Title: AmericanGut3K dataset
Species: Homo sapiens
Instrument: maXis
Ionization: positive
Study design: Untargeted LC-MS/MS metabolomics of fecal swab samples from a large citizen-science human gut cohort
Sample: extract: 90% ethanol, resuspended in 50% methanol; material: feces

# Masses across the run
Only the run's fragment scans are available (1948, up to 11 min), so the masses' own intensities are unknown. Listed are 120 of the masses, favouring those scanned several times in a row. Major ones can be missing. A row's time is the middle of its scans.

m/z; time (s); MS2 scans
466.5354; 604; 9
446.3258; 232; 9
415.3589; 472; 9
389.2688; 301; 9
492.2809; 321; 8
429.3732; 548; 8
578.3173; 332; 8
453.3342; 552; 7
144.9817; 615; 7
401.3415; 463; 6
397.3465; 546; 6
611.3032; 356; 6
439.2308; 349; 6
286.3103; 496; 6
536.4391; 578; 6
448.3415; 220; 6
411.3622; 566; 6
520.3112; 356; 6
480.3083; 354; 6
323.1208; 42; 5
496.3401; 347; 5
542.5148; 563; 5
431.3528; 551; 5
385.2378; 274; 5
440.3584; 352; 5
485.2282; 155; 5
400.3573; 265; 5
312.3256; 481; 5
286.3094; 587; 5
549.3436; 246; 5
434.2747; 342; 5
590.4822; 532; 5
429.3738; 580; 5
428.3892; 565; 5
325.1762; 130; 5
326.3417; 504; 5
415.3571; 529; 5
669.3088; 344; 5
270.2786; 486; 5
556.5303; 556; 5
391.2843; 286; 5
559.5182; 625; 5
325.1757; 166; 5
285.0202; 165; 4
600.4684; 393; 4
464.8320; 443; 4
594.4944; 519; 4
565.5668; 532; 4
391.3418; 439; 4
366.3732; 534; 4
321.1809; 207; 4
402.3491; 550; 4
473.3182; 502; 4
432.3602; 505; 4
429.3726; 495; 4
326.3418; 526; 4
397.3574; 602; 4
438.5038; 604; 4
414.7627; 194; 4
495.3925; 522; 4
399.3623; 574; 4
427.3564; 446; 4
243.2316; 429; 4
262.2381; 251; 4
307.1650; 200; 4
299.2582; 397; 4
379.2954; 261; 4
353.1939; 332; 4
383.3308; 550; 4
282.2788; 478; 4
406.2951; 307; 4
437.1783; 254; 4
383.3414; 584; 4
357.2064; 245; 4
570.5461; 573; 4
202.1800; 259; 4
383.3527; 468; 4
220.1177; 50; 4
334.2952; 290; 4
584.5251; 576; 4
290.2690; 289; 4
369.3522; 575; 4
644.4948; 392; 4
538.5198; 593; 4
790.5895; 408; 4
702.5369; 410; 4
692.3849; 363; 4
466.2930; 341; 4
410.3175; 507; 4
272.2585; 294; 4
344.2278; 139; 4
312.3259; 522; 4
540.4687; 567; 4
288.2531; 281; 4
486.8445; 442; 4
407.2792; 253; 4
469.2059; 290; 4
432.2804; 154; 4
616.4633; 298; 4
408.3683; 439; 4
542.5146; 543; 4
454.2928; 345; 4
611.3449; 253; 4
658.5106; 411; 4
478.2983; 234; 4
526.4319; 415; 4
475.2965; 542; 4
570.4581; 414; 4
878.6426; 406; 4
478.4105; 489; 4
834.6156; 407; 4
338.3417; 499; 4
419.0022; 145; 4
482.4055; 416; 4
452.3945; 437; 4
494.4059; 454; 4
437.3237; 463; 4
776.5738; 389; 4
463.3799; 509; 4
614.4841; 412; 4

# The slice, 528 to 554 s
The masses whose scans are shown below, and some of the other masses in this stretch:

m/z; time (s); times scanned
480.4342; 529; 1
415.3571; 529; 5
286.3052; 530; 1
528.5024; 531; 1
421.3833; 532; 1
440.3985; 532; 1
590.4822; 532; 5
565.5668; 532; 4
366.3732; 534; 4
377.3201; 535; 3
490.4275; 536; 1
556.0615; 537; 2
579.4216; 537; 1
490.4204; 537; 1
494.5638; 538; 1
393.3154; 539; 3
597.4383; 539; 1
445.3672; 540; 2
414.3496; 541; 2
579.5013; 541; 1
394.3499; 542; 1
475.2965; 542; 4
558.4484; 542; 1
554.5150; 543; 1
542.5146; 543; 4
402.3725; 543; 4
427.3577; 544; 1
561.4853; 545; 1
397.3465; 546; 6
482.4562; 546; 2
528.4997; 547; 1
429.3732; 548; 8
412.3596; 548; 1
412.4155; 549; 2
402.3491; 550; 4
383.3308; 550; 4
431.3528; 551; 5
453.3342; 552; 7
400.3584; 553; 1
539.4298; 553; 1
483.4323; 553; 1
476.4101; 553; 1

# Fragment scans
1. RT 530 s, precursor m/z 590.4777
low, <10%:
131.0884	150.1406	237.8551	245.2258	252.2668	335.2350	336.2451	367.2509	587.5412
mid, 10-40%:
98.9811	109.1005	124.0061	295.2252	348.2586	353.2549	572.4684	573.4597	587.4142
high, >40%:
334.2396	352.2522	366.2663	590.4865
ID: Mass differences fit H2O to 572.4684. By mass alone: 109.1005 C8H13+. No confident formula. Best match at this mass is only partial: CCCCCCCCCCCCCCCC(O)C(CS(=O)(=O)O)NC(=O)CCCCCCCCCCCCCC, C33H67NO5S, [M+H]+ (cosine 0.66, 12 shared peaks).

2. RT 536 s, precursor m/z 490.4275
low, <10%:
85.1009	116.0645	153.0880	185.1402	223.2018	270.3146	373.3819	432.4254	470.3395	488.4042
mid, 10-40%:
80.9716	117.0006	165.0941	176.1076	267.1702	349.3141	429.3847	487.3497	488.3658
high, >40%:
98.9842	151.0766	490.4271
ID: Ion formula probably C31H56NO3+. This scan alone may not settle the call. Some main peaks are unassigned, so the spectrum may be mixed.

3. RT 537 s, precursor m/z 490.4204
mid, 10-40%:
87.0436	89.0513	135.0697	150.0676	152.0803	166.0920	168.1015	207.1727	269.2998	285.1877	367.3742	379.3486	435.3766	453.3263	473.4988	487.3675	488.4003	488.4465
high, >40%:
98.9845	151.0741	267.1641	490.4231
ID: By mass alone: 87.0436 C4H7O2+. No confident formula. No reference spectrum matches.

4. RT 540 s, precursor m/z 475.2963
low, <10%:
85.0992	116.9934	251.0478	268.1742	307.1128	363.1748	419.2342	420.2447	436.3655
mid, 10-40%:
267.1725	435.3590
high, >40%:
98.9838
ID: Ion formula probably C28H44O4P+. This scan alone may not settle the call. (p = 0.87).
Peaks: 419.2342 = C24H36O4P+ loss of C4H8 | 98.9838 = H4O4P+
Structure candidates for C28H43O4P [M+H]+, most likely first: CC(C)(C)CC(C)(C)c1ccc(OP(=O)(O)Oc2ccc(C(C)(C)CC(C)(C)C)cc2)cc1 (12%) | bis(2,4-ditert-butylphenyl) hydrogen phosphate, CC(C)(C)c1ccc(OP(=O)(O)Oc2ccc(C(C)(C)C)cc2C(C)(C)C)c(C(C)(C)C)c1 (4%) | something else (84%)

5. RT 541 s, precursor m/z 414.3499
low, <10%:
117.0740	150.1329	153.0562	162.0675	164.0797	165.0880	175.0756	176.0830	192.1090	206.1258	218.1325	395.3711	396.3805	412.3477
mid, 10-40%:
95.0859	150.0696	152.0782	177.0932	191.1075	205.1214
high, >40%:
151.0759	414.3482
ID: By mass alone: 151.0759 C9H11O2+, 95.0859 C7H11+. No confident formula. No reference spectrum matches.

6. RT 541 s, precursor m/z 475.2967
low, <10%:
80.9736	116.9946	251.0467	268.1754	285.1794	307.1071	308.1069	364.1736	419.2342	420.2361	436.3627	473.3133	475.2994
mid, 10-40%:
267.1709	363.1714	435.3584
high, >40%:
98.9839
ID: Ion formula probably C28H44O4P+. This scan alone may not settle the call. (p = 0.88).
Peaks: 475.2994 = C28H44O4P+ precursor | 419.2342 = C24H36O4P+ loss of C4H8 | 363.1714 = C20H28O4P+ loss of C8H16 | 307.1071 = C16H20O4P+ loss of C12H24 | 267.1709 = C12H28O4P+ | 251.0467 = C12H12O4P+ | 98.9839 = H4O4P+
Structure candidates for C28H43O4P [M+H]+, most likely first: CC(C)(C)CC(C)(C)c1ccc(OP(=O)(O)Oc2ccc(C(C)(C)CC(C)(C)C)cc2)cc1 (12%) | bis(2,4-ditert-butylphenyl) hydrogen phosphate, CC(C)(C)c1ccc(OP(=O)(O)Oc2ccc(C(C)(C)C)cc2C(C)(C)C)c(C(C)(C)C)c1 (4%) | something else (84%)

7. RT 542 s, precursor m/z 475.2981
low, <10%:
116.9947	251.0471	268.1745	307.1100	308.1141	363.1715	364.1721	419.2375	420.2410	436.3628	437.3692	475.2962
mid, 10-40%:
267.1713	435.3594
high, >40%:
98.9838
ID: Ion formula probably C28H44O4P+. This scan alone may not settle the call. (p = 0.88).
Peaks: 475.2962 = C28H44O4P+ precursor | 363.1715 = C20H28O4P+ loss of C8H16 | 307.1100 = C16H20O4P+ loss of C12H24 | 267.1713 = C12H28O4P+ | 98.9838 = H4O4P+
Structure candidates for C28H43O4P [M+H]+, most likely first: CC(C)(C)CC(C)(C)c1ccc(OP(=O)(O)Oc2ccc(C(C)(C)CC(C)(C)C)cc2)cc1 (12%) | bis(2,4-ditert-butylphenyl) hydrogen phosphate, CC(C)(C)c1ccc(OP(=O)(O)Oc2ccc(C(C)(C)C)cc2C(C)(C)C)c(C(C)(C)C)c1 (4%) | something else (84%)

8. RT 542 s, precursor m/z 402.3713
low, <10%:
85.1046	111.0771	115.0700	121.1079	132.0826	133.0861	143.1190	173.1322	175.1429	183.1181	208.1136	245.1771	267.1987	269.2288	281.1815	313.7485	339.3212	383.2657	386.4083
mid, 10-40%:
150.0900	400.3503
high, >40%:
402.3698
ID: Ion formula probably C27H48NO+. This scan alone may not settle the call.

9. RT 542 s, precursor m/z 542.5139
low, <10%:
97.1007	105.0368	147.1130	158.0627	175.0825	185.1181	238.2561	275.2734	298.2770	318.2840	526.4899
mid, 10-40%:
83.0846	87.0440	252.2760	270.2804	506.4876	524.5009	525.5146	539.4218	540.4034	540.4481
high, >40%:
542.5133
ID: Ion formula C33H68NO4+; adduct and structure open. This scan alone may not settle the call.

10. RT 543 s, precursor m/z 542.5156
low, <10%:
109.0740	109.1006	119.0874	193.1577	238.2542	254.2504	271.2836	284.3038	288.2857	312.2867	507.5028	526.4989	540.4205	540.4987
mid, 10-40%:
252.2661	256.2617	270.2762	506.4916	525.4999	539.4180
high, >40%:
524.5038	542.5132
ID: Ion C33H68NO4+, likely [M+H]+ of C33H67NO4; structure open. (p = 0.92). Likely class: Sphingolipids. This scan alone may not settle the call.
Peaks: 542.5132 = C33H68NO4+ precursor | 524.5038 = C33H66NO3+ loss of H2O | 506.4916 = C33H64NO2+ loss of 2 H2O | 256.2617 = C16H34NO+ | 193.1577 = C13H21O+ | 109.1006 = C8H13+

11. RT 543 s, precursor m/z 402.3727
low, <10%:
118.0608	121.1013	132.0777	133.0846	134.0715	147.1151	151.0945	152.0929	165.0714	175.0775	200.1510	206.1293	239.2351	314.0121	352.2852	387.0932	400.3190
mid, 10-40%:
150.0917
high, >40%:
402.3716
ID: Ion formula probably C27H48NO+. (p = 0.81).
Peaks: 402.3716 = C27H48NO+ precursor | 239.2351 = C16H31O+ loss of C11H17N | 150.0917 = C9H12NO+ | 134.0715 = C9H10O+• | 121.1013 = C9H13+

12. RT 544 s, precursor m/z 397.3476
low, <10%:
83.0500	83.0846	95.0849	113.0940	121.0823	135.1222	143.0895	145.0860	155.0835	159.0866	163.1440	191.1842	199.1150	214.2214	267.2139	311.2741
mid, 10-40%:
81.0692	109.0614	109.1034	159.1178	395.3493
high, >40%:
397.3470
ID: Ion formula probably C28H45O+. This scan alone may not settle the call.

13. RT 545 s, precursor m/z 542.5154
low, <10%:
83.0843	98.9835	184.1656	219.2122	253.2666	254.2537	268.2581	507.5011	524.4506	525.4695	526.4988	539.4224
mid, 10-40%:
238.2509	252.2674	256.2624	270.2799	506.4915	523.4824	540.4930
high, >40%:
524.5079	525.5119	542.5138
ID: Ion formula C33H68NO4+; adduct and structure open. This scan alone may not settle the call. (p = 0.97).
Peaks: 542.5138 = C33H68NO4+ precursor | 506.4915 = C33H64NO2+ loss of 2 H2O | 270.2799 = C17H36NO+ | 256.2624 = C16H34NO+ | 252.2674 = C17H34N+ | 83.0843 = C6H11+

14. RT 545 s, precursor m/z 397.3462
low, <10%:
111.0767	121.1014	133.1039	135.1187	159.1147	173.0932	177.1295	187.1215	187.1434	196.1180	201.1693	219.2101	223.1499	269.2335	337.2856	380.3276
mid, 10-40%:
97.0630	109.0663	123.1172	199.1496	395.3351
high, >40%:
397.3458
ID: Ion formula probably C28H45O+.

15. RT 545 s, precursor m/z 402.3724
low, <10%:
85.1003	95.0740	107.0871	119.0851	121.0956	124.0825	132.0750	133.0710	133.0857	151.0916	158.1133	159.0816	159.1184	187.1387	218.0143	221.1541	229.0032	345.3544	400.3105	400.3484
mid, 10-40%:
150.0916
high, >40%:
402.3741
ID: Ion formula probably C27H48NO+. This scan alone may not settle the call.

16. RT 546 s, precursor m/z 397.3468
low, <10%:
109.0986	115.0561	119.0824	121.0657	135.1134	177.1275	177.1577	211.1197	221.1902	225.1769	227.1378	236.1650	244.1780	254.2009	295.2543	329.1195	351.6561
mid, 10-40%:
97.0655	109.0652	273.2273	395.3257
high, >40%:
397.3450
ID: Ion formula probably C28H45O+.

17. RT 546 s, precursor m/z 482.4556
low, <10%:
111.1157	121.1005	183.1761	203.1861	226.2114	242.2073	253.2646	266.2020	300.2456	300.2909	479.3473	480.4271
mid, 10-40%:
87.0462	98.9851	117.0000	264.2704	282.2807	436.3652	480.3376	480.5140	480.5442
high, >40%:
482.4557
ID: Lipid: Cer 18:1;O2/12:0 (C30H59NO3, [M+H]+).
Peaks: 482.4557 = C30H60NO3+ precursor | 300.2909 = C18H38NO2+ loss of C12H22O | 121.1005 = C9H13+ | 111.1157 = C8H15+

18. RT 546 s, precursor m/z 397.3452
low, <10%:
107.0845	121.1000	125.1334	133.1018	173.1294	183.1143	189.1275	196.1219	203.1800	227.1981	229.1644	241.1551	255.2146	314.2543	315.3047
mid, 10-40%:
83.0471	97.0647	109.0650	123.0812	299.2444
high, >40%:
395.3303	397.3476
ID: Ion formula C28H45O+; adduct and structure open. This scan alone may not settle the call.

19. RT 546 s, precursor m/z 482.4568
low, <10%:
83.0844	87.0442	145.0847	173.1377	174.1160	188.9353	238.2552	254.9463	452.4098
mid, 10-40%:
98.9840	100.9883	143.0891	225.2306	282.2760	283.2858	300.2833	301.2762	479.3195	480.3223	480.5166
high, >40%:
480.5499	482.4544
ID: By mass alone: 87.0442 C4H7O2+, 83.0844 C6H11+. No confident formula. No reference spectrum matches.

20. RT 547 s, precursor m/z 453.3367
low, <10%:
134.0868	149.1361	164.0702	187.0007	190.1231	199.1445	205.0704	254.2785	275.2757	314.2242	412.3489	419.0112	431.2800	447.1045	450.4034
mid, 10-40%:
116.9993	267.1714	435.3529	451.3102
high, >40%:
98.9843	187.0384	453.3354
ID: Ion formula probably C30H45O3+.

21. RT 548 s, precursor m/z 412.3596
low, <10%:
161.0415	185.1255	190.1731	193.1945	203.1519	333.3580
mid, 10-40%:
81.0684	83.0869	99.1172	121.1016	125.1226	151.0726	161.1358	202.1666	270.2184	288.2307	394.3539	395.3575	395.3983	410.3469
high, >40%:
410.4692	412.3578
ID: By mass alone: 121.1016 C9H13+, 99.1172 C7H15+. No confident formula. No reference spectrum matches.

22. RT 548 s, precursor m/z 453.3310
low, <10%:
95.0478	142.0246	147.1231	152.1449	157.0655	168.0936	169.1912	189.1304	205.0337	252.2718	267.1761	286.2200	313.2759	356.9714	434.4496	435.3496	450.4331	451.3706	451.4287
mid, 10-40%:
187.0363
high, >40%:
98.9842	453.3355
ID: Ion formula probably C23H50O6P+. This scan alone may not settle the call. (p = 0.78).
Peaks: 453.3355 = C23H50O6P+ precursor | 187.0363 = C4H12O6P+ | 98.9842 = H4O4P+
Structure candidates for C23H49O6P [M+H]+, most likely first: 2,3-dihydroxypropyl icosyl hydrogen phosphate, CCCCCCCCCCCCCCCCCCCCOP(=O)(O)OCC(O)CO (8%) | CC(C)(CCCCCO)CCCCOCCCCC(C)(C)CCCCOP(=O)(O)O (3%) | something else (89%)

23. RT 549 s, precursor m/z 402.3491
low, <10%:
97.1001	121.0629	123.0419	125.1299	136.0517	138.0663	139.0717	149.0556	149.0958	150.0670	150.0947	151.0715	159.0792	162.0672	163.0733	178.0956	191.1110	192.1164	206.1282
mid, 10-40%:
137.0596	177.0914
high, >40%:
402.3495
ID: Ranked ion formulas (unconfirmed): C23H49NO2P+, score 0.09. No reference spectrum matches.

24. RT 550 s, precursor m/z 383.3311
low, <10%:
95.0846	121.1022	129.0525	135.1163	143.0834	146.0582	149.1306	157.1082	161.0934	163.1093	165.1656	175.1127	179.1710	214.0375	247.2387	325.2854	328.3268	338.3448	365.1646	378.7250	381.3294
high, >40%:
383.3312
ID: Ion formula probably C27H43O+. This scan alone may not settle the call.

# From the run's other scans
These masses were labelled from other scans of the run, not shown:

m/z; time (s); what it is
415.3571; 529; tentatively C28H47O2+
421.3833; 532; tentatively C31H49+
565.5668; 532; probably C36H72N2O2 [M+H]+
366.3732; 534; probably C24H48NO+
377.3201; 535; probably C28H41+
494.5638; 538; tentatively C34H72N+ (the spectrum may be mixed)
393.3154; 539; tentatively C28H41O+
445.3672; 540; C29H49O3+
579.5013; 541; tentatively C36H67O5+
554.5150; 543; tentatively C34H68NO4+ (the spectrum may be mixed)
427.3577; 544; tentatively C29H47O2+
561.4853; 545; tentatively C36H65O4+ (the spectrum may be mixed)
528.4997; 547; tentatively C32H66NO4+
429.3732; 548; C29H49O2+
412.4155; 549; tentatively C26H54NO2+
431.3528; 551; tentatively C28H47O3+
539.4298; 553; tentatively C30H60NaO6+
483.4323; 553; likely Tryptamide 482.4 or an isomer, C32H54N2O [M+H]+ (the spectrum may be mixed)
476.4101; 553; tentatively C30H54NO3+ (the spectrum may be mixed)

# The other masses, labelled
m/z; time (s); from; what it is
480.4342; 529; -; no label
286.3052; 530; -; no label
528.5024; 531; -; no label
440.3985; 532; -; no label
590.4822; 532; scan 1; no label
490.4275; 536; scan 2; tentatively C31H56NO3+ (the spectrum may be mixed)
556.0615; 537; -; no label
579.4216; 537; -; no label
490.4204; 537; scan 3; no label
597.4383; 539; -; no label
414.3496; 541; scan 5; no label
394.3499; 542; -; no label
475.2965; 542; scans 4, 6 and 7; tentatively C28H44O4P+
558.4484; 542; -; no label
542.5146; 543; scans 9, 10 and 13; probably C33H67NO4 [M+H]+
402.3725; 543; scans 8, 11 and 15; tentatively C27H48NO+
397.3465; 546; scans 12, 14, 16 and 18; tentatively C28H45O+
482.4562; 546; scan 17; Cer 18:1;O2/12:0, C30H59NO3 [M+H]+
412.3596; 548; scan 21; no label
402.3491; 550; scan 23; no label
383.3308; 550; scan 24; tentatively C27H43O+
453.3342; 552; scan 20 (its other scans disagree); tentatively C30H45O3+
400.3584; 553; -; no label